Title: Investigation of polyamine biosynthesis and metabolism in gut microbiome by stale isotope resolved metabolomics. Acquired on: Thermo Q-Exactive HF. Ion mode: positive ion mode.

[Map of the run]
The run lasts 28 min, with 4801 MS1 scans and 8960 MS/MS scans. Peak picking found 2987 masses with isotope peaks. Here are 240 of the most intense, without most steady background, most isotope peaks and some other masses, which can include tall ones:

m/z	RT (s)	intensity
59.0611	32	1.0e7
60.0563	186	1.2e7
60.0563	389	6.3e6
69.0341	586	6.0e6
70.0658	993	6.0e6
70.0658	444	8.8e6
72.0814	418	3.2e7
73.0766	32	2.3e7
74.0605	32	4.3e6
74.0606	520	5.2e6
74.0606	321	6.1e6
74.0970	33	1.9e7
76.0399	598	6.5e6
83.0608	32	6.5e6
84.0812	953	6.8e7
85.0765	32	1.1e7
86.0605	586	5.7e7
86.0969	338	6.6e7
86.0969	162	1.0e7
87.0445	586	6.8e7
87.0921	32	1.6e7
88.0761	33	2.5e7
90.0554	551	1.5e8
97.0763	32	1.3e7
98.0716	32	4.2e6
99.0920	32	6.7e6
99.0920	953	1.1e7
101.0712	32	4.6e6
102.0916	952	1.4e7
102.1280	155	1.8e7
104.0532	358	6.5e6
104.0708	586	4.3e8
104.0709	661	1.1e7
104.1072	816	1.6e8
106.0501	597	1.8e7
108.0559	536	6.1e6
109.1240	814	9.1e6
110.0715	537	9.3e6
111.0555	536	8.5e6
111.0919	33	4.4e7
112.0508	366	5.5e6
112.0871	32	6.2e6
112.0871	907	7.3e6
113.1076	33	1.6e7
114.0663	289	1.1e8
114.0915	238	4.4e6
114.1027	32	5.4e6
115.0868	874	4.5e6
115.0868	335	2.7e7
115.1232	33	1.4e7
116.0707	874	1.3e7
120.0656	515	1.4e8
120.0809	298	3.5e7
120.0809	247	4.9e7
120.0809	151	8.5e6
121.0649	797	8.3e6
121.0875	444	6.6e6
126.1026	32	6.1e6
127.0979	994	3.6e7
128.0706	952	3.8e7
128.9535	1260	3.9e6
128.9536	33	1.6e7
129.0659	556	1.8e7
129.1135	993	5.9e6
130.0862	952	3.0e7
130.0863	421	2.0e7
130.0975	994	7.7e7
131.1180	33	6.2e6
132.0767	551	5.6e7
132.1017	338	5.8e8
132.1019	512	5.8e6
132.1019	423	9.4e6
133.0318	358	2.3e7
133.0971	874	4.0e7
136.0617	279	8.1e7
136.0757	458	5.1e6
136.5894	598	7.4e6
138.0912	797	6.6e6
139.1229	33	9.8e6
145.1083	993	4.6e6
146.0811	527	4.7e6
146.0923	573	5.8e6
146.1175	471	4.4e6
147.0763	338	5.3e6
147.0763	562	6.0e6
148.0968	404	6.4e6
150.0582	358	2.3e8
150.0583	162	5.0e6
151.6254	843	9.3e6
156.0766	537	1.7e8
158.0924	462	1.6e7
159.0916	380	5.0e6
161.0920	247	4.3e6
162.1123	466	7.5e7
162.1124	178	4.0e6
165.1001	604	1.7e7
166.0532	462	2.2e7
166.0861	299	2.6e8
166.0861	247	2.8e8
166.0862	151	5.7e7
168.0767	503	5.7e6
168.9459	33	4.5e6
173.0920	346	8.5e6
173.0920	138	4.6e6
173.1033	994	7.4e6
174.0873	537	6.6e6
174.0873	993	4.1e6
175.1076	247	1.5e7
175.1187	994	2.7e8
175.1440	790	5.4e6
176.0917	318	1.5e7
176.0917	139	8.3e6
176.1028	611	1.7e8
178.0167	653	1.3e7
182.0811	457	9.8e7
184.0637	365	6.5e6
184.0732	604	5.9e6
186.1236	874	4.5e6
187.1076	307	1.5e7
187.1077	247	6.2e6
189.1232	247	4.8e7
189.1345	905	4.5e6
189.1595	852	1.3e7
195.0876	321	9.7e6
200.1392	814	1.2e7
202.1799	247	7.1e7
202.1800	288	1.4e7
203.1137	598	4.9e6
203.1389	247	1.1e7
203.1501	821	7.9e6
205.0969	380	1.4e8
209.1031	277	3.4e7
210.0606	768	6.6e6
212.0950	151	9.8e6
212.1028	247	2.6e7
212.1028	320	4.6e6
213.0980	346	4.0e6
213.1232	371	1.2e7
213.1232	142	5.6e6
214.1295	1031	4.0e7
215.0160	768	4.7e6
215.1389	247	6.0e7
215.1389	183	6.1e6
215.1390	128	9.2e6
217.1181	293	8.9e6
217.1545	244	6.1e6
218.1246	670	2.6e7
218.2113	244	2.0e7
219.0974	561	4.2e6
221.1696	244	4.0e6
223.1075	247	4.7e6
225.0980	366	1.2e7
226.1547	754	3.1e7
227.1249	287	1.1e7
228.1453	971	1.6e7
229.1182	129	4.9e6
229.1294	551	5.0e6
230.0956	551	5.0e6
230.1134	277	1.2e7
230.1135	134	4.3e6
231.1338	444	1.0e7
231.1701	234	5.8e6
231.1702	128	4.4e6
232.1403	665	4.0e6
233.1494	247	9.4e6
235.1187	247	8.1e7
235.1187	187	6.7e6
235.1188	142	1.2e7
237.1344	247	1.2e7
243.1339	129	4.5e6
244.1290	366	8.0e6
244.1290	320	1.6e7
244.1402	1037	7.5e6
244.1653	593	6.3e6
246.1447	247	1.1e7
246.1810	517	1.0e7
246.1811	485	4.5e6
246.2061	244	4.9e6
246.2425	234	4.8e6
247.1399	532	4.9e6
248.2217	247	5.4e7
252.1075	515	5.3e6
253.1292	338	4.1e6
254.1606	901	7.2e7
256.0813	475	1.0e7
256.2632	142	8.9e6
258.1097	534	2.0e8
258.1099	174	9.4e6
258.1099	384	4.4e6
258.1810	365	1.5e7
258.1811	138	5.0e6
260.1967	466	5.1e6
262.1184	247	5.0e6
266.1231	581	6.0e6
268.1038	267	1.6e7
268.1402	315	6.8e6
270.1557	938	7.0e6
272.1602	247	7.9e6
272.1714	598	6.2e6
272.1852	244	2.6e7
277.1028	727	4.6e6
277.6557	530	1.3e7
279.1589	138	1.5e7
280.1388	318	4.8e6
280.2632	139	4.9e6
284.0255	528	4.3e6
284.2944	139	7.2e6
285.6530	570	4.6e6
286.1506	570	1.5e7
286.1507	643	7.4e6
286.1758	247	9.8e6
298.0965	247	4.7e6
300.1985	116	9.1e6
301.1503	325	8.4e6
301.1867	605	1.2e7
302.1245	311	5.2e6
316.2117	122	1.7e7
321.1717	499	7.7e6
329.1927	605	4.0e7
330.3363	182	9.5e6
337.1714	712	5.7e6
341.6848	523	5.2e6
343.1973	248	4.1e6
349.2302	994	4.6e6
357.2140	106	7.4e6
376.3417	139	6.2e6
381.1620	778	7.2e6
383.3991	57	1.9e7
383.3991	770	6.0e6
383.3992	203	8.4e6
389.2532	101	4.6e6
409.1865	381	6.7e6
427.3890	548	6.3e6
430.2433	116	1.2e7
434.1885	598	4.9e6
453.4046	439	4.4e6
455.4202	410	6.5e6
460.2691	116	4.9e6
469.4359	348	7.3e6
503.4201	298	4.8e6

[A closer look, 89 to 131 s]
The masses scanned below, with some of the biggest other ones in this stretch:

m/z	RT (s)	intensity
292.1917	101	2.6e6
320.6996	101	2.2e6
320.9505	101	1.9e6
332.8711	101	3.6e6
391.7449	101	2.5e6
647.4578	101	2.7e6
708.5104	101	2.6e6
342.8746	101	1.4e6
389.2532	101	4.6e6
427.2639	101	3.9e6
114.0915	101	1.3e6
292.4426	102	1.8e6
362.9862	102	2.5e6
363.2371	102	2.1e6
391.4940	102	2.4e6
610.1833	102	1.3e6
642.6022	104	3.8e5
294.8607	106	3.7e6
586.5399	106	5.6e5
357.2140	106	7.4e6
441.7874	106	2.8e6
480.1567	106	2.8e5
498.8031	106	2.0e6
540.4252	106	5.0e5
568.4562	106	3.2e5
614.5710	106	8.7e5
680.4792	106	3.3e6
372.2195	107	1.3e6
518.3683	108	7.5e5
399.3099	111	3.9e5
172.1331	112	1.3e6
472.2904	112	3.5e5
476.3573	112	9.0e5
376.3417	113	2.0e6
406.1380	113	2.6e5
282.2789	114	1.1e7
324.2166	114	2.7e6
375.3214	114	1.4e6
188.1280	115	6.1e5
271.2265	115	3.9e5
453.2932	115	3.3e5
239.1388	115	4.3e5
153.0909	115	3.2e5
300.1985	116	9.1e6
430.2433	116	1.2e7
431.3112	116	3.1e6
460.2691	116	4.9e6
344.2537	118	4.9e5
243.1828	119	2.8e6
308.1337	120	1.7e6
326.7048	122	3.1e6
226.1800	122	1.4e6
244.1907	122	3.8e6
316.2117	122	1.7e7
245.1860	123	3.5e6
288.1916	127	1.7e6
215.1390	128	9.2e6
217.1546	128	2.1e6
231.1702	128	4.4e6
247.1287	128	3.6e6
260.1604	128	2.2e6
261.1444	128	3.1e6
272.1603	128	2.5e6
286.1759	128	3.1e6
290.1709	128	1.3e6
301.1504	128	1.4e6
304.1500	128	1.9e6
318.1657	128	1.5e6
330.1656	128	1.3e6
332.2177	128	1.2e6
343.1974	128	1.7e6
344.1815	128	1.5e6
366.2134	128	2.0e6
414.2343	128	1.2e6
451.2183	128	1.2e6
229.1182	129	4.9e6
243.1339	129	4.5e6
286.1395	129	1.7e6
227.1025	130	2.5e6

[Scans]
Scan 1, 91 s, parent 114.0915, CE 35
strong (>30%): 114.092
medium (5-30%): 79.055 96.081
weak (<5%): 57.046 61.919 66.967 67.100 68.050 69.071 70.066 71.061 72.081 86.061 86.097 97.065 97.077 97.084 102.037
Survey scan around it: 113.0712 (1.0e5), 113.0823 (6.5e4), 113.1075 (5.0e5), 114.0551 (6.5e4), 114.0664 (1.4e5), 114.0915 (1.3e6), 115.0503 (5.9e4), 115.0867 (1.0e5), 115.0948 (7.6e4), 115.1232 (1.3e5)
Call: The ion is C6H12NO+.
Peak assignments: 68.050 = C4H6N+; 69.071 = C5H9+; 70.066 = C4H8N+; 72.081 = C4H10N+; 79.055 = C6H7+; 86.061 = C4H8NO+; 86.097 = C5H12N+; 96.081 = C6H10N+; 97.065 = C6H9O+; 114.092 = C6H12NO+ precursor

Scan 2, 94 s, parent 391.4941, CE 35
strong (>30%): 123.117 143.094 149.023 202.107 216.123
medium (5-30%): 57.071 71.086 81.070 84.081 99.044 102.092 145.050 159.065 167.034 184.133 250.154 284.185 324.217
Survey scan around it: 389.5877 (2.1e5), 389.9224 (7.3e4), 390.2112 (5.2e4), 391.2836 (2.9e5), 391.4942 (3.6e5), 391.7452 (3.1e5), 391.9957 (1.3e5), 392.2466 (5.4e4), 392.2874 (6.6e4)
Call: Fragments with one fitting formula: 123.117 C9H15+, 102.092 C5H12NO+, 99.044 C5H7O2+, 84.081 C5H10N+, 81.070 C6H9+, 71.086 C5H11+. Commonly read as 84.081 (lysine or pipecolate immonium), though other structures fit. The spectrum may be mixed.

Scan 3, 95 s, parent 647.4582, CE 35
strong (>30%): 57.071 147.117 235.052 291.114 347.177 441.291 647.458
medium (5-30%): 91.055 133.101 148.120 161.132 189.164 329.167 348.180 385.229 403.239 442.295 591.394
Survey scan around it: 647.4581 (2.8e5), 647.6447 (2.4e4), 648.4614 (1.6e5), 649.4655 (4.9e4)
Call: Ion C42H64O3P+, likely [M+H]+ of C42H63O3P; structure open. Likely class: Benzene and substituted derivatives.
Peak assignments: 57.071 = C4H9+; 91.055 = C7H7+; 133.101 = C10H13+; 147.117 = C11H15+; 161.132 = C12H17+; 189.164 = C14H21+; 235.052 = C12H12O3P+; 291.114 = C16H20O3P+; 347.177 = C20H28O3P+; 403.239 = C24H36O3P+; 647.458 = C42H64O3P+ precursor

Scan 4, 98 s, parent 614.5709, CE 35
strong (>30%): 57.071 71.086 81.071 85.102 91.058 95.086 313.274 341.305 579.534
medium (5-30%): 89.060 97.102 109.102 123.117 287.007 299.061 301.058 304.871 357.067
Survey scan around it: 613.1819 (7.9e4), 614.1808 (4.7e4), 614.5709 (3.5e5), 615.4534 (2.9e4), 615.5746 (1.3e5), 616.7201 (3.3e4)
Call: [M+NH4]+ of DG 16:0_18:0, C37H72O5 (rule-based lipid annotation).
Peak assignments: 57.071 = C4H9+; 71.086 = C5H11+; 81.071 = C6H9+; 85.102 = C6H13+; 95.086 = C7H11+; 97.102 = C7H13+; 109.102 = C8H13+; 123.117 = C9H15+; 313.274 = C19H37O3+; 341.305 = C21H41O3+; 579.534 = C37H71O4+

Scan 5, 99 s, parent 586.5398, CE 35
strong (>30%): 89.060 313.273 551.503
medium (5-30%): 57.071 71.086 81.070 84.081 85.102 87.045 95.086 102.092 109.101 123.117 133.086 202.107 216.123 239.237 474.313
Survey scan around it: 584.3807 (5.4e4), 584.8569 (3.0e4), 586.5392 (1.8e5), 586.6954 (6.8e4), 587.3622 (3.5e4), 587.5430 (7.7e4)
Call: The ion is C35H72NO5+. Likely class: Glycerolipids.
Peak assignments: 57.071 = C4H9+; 71.086 = C5H11+; 81.070 = C6H9+; 85.102 = C6H13+; 87.045 = C4H7O2+; 95.086 = C7H11+; 109.101 = C8H13+; 123.117 = C9H15+; 202.107 = C9H16NO4+; 216.123 = C10H18NO4+; 239.237 = C16H31O+; 313.273 = C19H37O3+

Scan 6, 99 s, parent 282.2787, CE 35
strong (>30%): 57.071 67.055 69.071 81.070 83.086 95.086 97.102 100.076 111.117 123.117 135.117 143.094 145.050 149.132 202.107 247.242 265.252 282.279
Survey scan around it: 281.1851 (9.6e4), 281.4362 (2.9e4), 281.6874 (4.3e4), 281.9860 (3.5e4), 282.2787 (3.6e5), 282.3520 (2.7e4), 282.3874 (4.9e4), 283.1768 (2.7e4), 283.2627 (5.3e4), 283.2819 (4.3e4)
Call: The ion is C18H36NO+.
Peak assignments: 57.071 = C4H9+; 67.055 = C5H7+; 69.071 = C5H9+; 81.070 = C6H9+; 83.086 = C6H11+; 95.086 = C7H11+; 97.102 = C7H13+; 100.076 = C5H10NO+; 111.117 = C8H15+; 123.117 = C9H15+; 135.117 = C10H15+; 149.132 = C11H17+; 247.242 = C18H31+; 282.279 = C18H36NO+ precursor

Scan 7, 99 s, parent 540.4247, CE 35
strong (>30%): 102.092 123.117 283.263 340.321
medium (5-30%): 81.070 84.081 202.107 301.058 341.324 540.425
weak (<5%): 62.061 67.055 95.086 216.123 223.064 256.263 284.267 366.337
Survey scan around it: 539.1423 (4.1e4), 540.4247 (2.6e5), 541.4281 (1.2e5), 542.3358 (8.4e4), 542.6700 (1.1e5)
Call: Ion C31H58NO6+, likely [M+H]+ of C31H57NO6; structure open. Likely class: Fatty Acyls.
Peak assignments: 67.055 = C5H7+; 81.070 = C6H9+; 84.081 = C5H10N+; 95.086 = C7H11+; 102.092 = C5H12NO+; 123.117 = C9H15+; 202.107 = C9H16NO4+; 283.263 = C18H35O2+; 340.321 = C21H42NO2+; 540.425 = C31H58NO6+ precursor
Structure candidates for C31H57NO6 [M+H]+, most likely first: CCCCCCCCCCCCCCCC(=O)OCCN1C(C)(C)CC(OC(=O)CCC(=O)O)CC1(C)C (in silico): 23%; something else: 77%

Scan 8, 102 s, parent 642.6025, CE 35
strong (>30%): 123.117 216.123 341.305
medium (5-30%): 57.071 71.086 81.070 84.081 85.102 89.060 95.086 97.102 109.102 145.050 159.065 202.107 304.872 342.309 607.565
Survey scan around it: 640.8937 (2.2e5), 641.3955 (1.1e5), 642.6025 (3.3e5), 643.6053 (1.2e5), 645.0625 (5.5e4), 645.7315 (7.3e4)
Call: The ion is C39H80NO5+. Likely class: Glycerolipids.
Peak assignments: 57.071 = C4H9+; 71.086 = C5H11+; 81.070 = C6H9+; 85.102 = C6H13+; 95.086 = C7H11+; 97.102 = C7H13+; 109.102 = C8H13+; 123.117 = C9H15+; 145.050 = C6H9O4+; 159.065 = C7H11O4+; 202.107 = C9H16NO4+; 216.123 = C10H18NO4+; 341.305 = C21H41O3+

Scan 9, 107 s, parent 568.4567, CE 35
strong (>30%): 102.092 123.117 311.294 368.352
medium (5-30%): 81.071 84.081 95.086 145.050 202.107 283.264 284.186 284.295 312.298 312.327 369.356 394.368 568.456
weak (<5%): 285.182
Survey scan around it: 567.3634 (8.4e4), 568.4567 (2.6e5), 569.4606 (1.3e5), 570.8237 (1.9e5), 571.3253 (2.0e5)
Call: The ion is C33H62NO6+. Likely class: Fatty Acyls.
Peak assignments: 81.071 = C6H9+; 84.081 = C5H10N+; 95.086 = C7H11+; 102.092 = C5H12NO+; 123.117 = C9H15+; 145.050 = C6H9O4+; 202.107 = C9H16NO4+; 283.264 = C18H35O2+; 284.186 = C15H26NO4+; 284.295 = C18H38NO+; 311.294 = C20H39O2+; 312.327 = C20H42NO+; 368.352 = C23H46NO2+; 394.368 = C25H48NO2+; 568.456 = C33H62NO6+ precursor

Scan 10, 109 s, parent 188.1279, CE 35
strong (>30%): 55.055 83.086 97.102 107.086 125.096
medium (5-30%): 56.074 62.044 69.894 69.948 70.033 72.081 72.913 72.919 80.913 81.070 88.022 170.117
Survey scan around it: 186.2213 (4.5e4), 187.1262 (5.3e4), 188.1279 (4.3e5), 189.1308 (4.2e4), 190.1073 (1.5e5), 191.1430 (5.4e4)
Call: The ion is C9H18NO3+.
Peak assignments: 55.055 = C4H7+; 72.081 = C4H10N+; 81.070 = C6H9+; 83.086 = C6H11+; 97.102 = C7H13+; 107.086 = C8H11+; 125.096 = C8H13O+; 170.117 = C9H16NO2+

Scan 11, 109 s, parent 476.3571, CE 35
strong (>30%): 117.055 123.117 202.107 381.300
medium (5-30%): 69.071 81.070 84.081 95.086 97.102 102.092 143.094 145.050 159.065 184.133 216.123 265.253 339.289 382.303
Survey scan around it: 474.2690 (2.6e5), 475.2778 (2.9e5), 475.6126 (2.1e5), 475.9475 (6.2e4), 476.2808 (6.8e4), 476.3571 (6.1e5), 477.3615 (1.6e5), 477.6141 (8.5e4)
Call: The ion is C25H50NO7+.
Peak assignments: 69.071 = C5H9+; 81.070 = C6H9+; 95.086 = C7H11+; 97.102 = C7H13+; 117.055 = C5H9O3+; 123.117 = C9H15+; 145.050 = C6H9O4+; 159.065 = C7H11O4+; 184.133 = C10H18NO2+; 202.107 = C9H16NO4+; 216.123 = C10H18NO4+; 265.253 = C18H33O+; 339.289 = C21H39O3+; 381.300 = C23H41O4+

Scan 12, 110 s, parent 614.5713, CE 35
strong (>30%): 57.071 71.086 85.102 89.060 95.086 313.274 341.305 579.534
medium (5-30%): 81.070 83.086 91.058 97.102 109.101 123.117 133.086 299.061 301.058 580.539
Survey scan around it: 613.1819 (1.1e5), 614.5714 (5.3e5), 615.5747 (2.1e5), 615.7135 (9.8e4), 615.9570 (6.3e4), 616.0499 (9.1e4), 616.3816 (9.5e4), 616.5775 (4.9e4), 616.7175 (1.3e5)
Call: DG 16:0_18:0, C37H72O5, [M+NH4]+; diacylglycerol by its class-specific fragments.
Peak assignments: 57.071 = C4H9+; 71.086 = C5H11+; 81.070 = C6H9+; 83.086 = C6H11+; 85.102 = C6H13+; 95.086 = C7H11+; 97.102 = C7H13+; 109.101 = C8H13+; 123.117 = C9H15+; 313.274 = C19H37O3+; 341.305 = C21H41O3+; 579.534 = C37H71O4+

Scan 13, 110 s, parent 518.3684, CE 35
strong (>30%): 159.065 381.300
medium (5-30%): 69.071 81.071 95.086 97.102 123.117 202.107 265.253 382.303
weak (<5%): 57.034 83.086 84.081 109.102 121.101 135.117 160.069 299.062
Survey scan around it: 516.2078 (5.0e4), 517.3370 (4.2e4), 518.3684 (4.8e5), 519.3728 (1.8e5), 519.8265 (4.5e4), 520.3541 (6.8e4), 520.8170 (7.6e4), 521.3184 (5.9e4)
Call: Ion C27H52NO8+, likely [M+NH4]+ of C27H48O8; structure open.
Peak assignments: 57.034 = C3H5O+; 69.071 = C5H9+; 81.071 = C6H9+; 83.086 = C6H11+; 95.086 = C7H11+; 97.102 = C7H13+; 123.117 = C9H15+; 135.117 = C10H15+; 159.065 = C7H11O4+; 202.107 = C9H16NO4+; 265.253 = C18H33O+; 381.300 = C23H41O4+
Structure candidates for C27H48O8 [M+NH4]+, most likely first: 2,3-diacetyloxypropyl 12-acetyloxyoctadecanoate, CCCCCCC(CCCCCCCCCCC(=O)OCC(COC(C)=O)OC(C)=O)OC(C)=O: 45%; 1,3-diacetyloxypropan-2-yl 12-acetyloxyoctadecanoate, CCCCCCC(CCCCCCCCCCC(=O)OC(COC(C)=O)COC(C)=O)OC(C)=O: 7%; CCCCCCCC(CCCCCCCCCC(=O)OCC(COC(C)=O)OC(C)=O)OC(C)=O: 6%; 2,3-diacetyloxypropyl 9-acetyloxyoctadecanoate, CCCCCCCCCC(CCCCCCCC(=O)OCC(COC(C)=O)OC(C)=O)OC(C)=O: 4%; 1,3-diacetyloxypropan-2-yl 10-acetyloxyoctadecanoate, CCCCCCCCC(CCCCCCCCC(=O)OC(COC(C)=O)COC(C)=O)OC(C)=O: 3%; something else: 35%

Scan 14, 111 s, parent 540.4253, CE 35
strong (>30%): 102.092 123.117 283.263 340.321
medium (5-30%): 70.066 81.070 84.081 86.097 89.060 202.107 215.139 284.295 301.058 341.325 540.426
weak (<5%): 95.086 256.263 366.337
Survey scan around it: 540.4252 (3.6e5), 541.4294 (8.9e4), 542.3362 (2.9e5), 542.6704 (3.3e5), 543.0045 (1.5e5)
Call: Ion C31H58NO6+, likely [M+H]+ of C31H57NO6; structure open. Likely class: Fatty Acyls.
Peak assignments: 70.066 = C4H8N+; 81.070 = C6H9+; 84.081 = C5H10N+; 86.097 = C5H12N+; 95.086 = C7H11+; 102.092 = C5H12NO+; 123.117 = C9H15+; 202.107 = C9H16NO4+; 256.263 = C16H34NO+; 283.263 = C18H35O2+; 284.295 = C18H38NO+; 340.321 = C21H42NO2+; 366.337 = C23H44NO2+; 540.426 = C31H58NO6+ precursor
Structure candidates for C31H57NO6 [M+H]+, most likely first: CCCCCCCCCCCCCCCC(=O)OCCN1C(C)(C)CC(OC(=O)CCC(=O)O)CC1(C)C (in silico): 23%; something else: 77%

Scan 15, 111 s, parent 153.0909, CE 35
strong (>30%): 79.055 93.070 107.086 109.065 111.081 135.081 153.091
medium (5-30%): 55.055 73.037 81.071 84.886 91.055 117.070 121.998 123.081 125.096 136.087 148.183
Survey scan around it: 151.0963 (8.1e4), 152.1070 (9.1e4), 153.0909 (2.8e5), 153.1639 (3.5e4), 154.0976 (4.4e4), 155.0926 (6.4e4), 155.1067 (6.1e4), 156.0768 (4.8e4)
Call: The ion is C9H13O2+.
Peak assignments: 55.055 = C4H7+; 79.055 = C6H7+; 81.071 = C6H9+; 91.055 = C7H7+; 93.070 = C7H9+; 107.086 = C8H11+; 109.065 = C7H9O+; 111.081 = C7H11O+; 117.070 = C9H9+; 123.081 = C8H11O+; 125.096 = C8H13O+; 135.081 = C9H11O+; 153.091 = C9H13O2+ precursor

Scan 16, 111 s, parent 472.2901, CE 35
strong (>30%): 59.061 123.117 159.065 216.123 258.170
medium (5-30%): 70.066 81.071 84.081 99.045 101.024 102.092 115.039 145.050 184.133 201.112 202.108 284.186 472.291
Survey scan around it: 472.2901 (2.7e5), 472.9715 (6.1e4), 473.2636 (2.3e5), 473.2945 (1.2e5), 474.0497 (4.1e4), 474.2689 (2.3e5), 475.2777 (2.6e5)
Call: Ion formula probably C24H42NO8+. The call may need more than this one scan.
Peak assignments: 81.071 = C6H9+; 99.045 = C5H7O2+; 101.024 = C4H5O3+; 115.039 = C5H7O3+; 123.117 = C9H15+; 145.050 = C6H9O4+; 159.065 = C7H11O4+; 184.133 = C10H18NO2+; 201.112 = C10H17O4+; 202.108 = C9H16NO4+; 216.123 = C10H18NO4+; 258.170 = C13H24NO4+; 284.186 = C15H26NO4+; 472.291 = C24H42NO8+ precursor

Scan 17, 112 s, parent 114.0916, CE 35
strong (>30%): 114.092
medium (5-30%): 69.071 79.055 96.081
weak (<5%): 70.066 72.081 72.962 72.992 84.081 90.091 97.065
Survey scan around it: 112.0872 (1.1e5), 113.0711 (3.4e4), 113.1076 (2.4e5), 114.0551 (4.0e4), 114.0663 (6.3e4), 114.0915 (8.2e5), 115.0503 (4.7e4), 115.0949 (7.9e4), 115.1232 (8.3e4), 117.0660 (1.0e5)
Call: The ion is C6H12NO+.
Peak assignments: 69.071 = C5H9+; 70.066 = C4H8N+; 72.081 = C4H10N+; 79.055 = C6H7+; 84.081 = C5H10N+; 96.081 = C6H10N+; 97.065 = C6H9O+; 114.092 = C6H12NO+ precursor

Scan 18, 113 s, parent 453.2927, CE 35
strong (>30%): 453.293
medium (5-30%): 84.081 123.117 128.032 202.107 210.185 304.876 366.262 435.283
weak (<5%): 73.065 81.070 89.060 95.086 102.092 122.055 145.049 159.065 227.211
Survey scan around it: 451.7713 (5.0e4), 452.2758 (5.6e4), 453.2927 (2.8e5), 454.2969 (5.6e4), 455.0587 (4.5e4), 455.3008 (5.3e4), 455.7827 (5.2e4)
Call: Losses from the precursor: H2O to 435.283. Fragments with one fitting formula: 123.117 C9H15+, 102.092 C5H12NO+, 95.086 C7H11+, 89.060 C4H9O2+, 84.081 C5H10N+, 81.070 C6H9+, 73.065 C4H9O+. Commonly read as 84.081 (lysine or pipecolate immonium), though other structures fit.

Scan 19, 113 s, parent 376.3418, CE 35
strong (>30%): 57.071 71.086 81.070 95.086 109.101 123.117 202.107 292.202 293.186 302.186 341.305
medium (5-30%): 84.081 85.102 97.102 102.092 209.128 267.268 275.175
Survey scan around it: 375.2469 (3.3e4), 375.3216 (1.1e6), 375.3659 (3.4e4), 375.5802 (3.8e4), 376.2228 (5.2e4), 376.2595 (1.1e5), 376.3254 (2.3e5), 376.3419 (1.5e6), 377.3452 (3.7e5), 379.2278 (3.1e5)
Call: The ion is C21H46NO4+.
Peak assignments: 57.071 = C4H9+; 71.086 = C5H11+; 81.070 = C6H9+; 85.102 = C6H13+; 95.086 = C7H11+; 97.102 = C7H13+; 109.101 = C8H13+; 123.117 = C9H15+; 267.268 = C18H35O+; 341.305 = C21H41O3+

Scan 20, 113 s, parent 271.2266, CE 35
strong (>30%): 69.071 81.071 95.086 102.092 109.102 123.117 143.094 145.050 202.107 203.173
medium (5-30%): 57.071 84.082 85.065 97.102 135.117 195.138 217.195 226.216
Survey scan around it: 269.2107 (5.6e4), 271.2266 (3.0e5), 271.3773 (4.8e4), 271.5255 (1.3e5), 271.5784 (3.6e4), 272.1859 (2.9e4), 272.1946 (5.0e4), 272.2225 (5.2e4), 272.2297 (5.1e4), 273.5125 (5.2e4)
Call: Losses from the precursor: 3 H2O to 217.195. Fragments with one fitting formula: 123.117 C9H15+, 109.102 C8H13+, 97.102 C7H13+, 95.086 C7H11+, 85.065 C5H9O+, 81.071 C6H9+.

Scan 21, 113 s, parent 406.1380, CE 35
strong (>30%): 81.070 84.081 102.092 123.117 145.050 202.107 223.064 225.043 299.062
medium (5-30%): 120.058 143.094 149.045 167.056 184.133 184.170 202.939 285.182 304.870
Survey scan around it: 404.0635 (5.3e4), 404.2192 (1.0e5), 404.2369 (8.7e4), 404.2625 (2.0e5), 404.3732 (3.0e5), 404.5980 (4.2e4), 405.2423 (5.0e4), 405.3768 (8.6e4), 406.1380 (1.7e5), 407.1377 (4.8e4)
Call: Fragments with one fitting formula: 149.045 C5H9O5+, 123.117 C9H15+, 102.092 C5H12NO+, 84.081 C5H10N+, 81.070 C6H9+. Commonly read as 84.081 (lysine or pipecolate immonium), though other structures fit.

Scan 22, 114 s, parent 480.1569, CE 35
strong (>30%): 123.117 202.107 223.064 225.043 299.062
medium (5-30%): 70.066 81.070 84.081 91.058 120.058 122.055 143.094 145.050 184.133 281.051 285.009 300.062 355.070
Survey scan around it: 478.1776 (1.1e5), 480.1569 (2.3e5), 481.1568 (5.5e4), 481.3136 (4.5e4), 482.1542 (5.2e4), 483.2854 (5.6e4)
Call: Fragments with one fitting formula: 123.117 C9H15+, 84.081 C5H10N+, 81.070 C6H9+, 70.066 C4H8N+.

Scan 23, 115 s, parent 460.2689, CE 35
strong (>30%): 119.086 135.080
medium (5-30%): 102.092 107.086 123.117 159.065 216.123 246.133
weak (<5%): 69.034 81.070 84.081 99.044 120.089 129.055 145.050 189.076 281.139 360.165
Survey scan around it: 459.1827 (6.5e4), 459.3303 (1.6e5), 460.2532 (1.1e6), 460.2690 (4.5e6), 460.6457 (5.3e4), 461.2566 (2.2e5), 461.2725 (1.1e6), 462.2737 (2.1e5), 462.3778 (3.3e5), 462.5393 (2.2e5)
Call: The ion is best explained as C26H38NO6+.
Peak assignments: 102.092 = C5H12NO+; 107.086 = C8H11+; 119.086 = C9H11+; 123.117 = C9H15+; 135.080 = C9H11O+; 159.065 = C7H11O4+; 216.123 = C10H18NO4+; 246.133 = C11H20NO5+

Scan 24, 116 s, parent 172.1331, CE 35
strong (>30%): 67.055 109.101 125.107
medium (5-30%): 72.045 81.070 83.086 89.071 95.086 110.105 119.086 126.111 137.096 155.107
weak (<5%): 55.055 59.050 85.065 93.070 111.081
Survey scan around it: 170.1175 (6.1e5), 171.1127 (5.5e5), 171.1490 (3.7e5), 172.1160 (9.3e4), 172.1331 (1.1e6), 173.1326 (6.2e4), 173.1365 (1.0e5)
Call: The ion is C9H18NO2+.
Peak assignments: 55.055 = C4H7+; 67.055 = C5H7+; 72.045 = C3H6NO+; 81.070 = C6H9+; 83.086 = C6H11+; 95.086 = C7H11+; 109.101 = C8H13+; 111.081 = C7H11O+; 119.086 = C9H11+; 137.096 = C9H13O+; 155.107 = C9H15O2+

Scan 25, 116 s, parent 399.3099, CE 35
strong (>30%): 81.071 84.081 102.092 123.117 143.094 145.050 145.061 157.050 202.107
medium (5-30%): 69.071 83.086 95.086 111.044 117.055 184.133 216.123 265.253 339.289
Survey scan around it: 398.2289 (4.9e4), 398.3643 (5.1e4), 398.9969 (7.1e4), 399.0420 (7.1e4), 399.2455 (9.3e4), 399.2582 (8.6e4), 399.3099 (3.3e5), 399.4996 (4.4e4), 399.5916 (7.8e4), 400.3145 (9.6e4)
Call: Fragments with one fitting formula: 145.061 C5H9N2O3+, 123.117 C9H15+, 117.055 C5H9O3+, 111.044 C6H7O2+, 102.092 C5H12NO+, 95.086 C7H11+, 84.081 C5H10N+, 83.086 C6H11+, 81.071 C6H9+, 69.071 C5H9+. Commonly read as 84.081 (lysine or pipecolate immonium), though other structures fit. The spectrum may be mixed.

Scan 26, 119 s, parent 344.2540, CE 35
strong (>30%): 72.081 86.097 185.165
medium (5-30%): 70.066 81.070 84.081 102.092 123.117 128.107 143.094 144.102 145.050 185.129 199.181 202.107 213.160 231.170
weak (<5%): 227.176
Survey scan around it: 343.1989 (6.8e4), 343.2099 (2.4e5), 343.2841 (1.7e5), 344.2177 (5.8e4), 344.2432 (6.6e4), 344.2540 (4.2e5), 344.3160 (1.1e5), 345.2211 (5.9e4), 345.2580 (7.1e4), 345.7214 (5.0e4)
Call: Ion C17H34N3O4+, likely [M+H]+ of C17H33N3O4; structure open. Likely class: Polypeptides.
Peak assignments: 70.066 = C4H8N+; 72.081 = C4H10N+; 81.070 = C6H9+; 84.081 = C5H10N+; 86.097 = C5H12N+; 102.092 = C5H12NO+; 123.117 = C9H15+; 128.107 = C7H14NO+; 144.102 = C7H14NO2+; 145.050 = C6H9O4+; 185.129 = C9H17N2O2+; 185.165 = C10H21N2O+; 199.181 = C11H23N2O+; 202.107 = C9H16NO4+; 213.160 = C11H21N2O2+; 227.176 = C12H23N2O2+; 231.170 = C11H23N2O3+

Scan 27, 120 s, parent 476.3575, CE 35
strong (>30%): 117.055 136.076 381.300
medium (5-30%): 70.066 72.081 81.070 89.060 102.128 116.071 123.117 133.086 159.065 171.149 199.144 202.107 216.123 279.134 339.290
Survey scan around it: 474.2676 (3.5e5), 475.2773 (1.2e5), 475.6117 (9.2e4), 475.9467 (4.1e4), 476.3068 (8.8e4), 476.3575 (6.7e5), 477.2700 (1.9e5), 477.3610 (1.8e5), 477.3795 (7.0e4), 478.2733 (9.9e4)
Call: The ion is C25H50NO7+.
Peak assignments: 81.070 = C6H9+; 117.055 = C5H9O3+; 123.117 = C9H15+; 159.065 = C7H11O4+; 202.107 = C9H16NO4+; 216.123 = C10H18NO4+; 339.290 = C21H39O3+; 381.300 = C23H41O4+

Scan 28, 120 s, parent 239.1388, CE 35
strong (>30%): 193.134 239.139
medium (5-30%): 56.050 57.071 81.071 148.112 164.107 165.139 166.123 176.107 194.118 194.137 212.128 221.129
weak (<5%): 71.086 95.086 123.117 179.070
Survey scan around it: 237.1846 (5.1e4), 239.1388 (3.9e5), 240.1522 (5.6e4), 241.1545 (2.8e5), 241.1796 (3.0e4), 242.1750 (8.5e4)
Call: The ion is C12H19N2O3+.
Peak assignments: 56.050 = C3H6N+; 57.071 = C4H9+; 81.071 = C6H9+; 95.086 = C7H11+; 148.112 = C10H14N+; 164.107 = C10H14NO+; 165.139 = C10H17N2+; 166.123 = C10H16NO+; 176.107 = C11H14NO+; 193.134 = C11H17N2O+; 194.118 = C11H16NO2+; 212.128 = C11H18NO3+; 221.129 = C12H17N2O2+; 239.139 = C12H19N2O3+ precursor
Structure candidates for C12H18N2O3 [M+H]+, most likely first: O=C(O)C1C2CNCC(C2)C2CCCC(=O)N21: 4%; 2-amino-6-(2-formyl-5-methylpyrrol-1-yl)hexanoic acid, Cc1ccc(C=O)n1CCCCC(N)C(=O)O (in silico): 4%; O=C(O)C1CC2(CN1)CC1(CCCC1)NC2=O: 3%; something else: 89%

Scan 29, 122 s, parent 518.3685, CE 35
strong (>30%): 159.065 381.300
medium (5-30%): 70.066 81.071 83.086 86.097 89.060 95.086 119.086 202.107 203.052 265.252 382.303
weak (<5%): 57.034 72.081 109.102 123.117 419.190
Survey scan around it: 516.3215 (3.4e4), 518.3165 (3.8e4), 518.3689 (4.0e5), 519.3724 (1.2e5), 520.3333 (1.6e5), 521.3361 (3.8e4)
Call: Ion C27H52NO8+, likely [M+NH4]+ of C27H48O8; structure open.
Peak assignments: 57.034 = C3H5O+; 81.071 = C6H9+; 83.086 = C6H11+; 95.086 = C7H11+; 109.102 = C8H13+; 119.086 = C9H11+; 123.117 = C9H15+; 159.065 = C7H11O4+; 202.107 = C9H16NO4+; 265.252 = C18H33O+; 381.300 = C23H41O4+
Structure candidates for C27H48O8 [M+NH4]+, most likely first: 2,3-diacetyloxypropyl 12-acetyloxyoctadecanoate, CCCCCCC(CCCCCCCCCCC(=O)OCC(COC(C)=O)OC(C)=O)OC(C)=O: 45%; 1,3-diacetyloxypropan-2-yl 12-acetyloxyoctadecanoate, CCCCCCC(CCCCCCCCCCC(=O)OC(COC(C)=O)COC(C)=O)OC(C)=O: 7%; CCCCCCCC(CCCCCCCCCC(=O)OCC(COC(C)=O)OC(C)=O)OC(C)=O: 6%; 2,3-diacetyloxypropyl 9-acetyloxyoctadecanoate, CCCCCCCCCC(CCCCCCCC(=O)OCC(COC(C)=O)OC(C)=O)OC(C)=O: 4%; 1,3-diacetyloxypropan-2-yl 10-acetyloxyoctadecanoate, CCCCCCCCC(CCCCCCCCC(=O)OC(COC(C)=O)COC(C)=O)OC(C)=O: 3%; something else: 35%

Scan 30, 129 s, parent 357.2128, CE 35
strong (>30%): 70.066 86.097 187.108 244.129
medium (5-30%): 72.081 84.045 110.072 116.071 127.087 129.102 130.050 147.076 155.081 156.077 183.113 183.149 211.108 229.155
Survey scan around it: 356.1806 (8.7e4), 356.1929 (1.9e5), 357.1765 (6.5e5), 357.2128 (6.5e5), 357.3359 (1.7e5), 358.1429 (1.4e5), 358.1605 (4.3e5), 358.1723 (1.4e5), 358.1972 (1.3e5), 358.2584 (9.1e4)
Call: Ion C16H29N4O5+, likely [M+H]+ of C16H28N4O5; structure open.
Peak assignments: 70.066 = C4H8N+; 72.081 = C4H10N+; 84.045 = C4H6NO+; 86.097 = C5H12N+; 110.072 = C5H8N3+; 116.071 = C5H10NO2+; 127.087 = C6H11N2O+; 129.102 = C6H13N2O+; 130.050 = C5H8NO3+; 147.076 = C5H11N2O3+; 155.081 = C7H11N2O2+; 156.077 = C6H10N3O2+; 183.113 = C9H15N2O2+; 183.149 = C10H19N2O+; 187.108 = C8H15N2O3+; 211.108 = C10H15N2O3+; 229.155 = C11H21N2O3+; 244.129 = C10H18N3O4+

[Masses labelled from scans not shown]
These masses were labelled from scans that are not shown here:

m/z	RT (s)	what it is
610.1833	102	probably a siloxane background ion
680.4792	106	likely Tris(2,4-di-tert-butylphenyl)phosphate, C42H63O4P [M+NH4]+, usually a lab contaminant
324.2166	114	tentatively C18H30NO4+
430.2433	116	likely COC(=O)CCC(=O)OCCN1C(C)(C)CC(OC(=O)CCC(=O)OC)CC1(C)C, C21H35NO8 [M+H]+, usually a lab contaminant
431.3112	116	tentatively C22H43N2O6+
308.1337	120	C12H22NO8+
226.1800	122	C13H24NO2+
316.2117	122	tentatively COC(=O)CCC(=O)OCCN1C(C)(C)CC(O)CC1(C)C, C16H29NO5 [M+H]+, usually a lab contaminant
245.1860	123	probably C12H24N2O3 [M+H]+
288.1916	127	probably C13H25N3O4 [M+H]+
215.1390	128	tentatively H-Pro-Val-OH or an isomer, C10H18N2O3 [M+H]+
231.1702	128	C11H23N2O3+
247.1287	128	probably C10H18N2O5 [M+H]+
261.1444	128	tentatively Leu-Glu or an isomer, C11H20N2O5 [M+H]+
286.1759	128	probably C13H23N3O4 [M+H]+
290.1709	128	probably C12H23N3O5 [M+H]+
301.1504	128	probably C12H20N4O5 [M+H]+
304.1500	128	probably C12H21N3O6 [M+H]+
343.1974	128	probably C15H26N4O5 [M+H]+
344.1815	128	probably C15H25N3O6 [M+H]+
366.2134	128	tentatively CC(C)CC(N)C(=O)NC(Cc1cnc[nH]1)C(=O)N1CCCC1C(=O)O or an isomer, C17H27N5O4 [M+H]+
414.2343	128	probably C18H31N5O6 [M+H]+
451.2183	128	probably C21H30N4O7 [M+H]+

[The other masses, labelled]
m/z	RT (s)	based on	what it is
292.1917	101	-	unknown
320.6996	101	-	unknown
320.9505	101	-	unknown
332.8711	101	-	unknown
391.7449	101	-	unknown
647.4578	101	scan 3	probably C42H63O3P [M+H]+
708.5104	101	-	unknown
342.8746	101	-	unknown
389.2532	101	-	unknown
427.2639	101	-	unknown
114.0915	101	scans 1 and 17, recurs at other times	C6H12NO+ (perhaps background, or a peak's tail)
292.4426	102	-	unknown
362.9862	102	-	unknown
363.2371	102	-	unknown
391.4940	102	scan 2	unknown
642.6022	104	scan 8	C39H80NO5+
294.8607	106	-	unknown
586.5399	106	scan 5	C35H72NO5+
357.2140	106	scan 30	probably C16H28N4O5 [M+H]+
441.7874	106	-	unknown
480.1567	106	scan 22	unknown
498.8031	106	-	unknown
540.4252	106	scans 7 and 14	probably C31H57NO6 [M+H]+
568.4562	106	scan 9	C33H62NO6+
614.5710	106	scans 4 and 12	DG 16:0_18:0, C37H72O5 [M+NH4]+
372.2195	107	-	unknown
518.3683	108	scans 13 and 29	probably C27H48O8 [M+NH4]+
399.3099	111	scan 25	unknown
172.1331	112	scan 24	C9H18NO2+
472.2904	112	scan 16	tentatively C24H42NO8+
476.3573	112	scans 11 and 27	C25H50NO7+
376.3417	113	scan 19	C21H46NO4+
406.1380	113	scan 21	unknown
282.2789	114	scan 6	C18H36NO+
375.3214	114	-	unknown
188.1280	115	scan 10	C9H18NO3+
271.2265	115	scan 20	unknown
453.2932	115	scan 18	unknown
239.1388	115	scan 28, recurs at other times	C12H19N2O3+ (perhaps background, or a peak's tail)
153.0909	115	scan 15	C9H13O2+
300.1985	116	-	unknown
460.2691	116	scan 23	C26H38NO6+
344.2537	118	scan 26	probably C17H33N3O4 [M+H]+
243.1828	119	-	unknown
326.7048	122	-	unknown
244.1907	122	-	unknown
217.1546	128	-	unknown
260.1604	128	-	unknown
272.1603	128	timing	probably [M+H-H2O]+ of the molecule that gives 290.1709 (C12H23N3O5)
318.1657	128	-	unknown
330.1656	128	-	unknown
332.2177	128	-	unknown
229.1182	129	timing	probably [M+H-H2O]+ of the molecule that gives 247.1287 (C10H18N2O5)
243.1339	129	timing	probably [M+H-H2O]+ of the molecule that gives 261.1444 (tentatively Leu-Glu or an isomer)
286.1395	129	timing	probably [M+H-H2O]+ of the molecule that gives 304.1500 (C12H21N3O6)
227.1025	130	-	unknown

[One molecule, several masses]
- At 128 s, 2 masses probably come from one molecule, tentatively Leu-Glu or an isomer (C11H20N2O5): 261.1444 [M+H]+ and 243.1339 [M+H-H2O]+.
- At 128 s, 2 masses probably come from one molecule, C10H18N2O5: 247.1287 [M+H]+ and 229.1182 [M+H-H2O]+.
- At 128 s, 2 masses probably come from one molecule, C12H21N3O6: 304.1500 [M+H]+ and 286.1395 [M+H-H2O]+.
- At 128 s, 2 masses probably come from one molecule, C12H23N3O5: 290.1709 [M+H]+ and 272.1603 [M+H-H2O]+.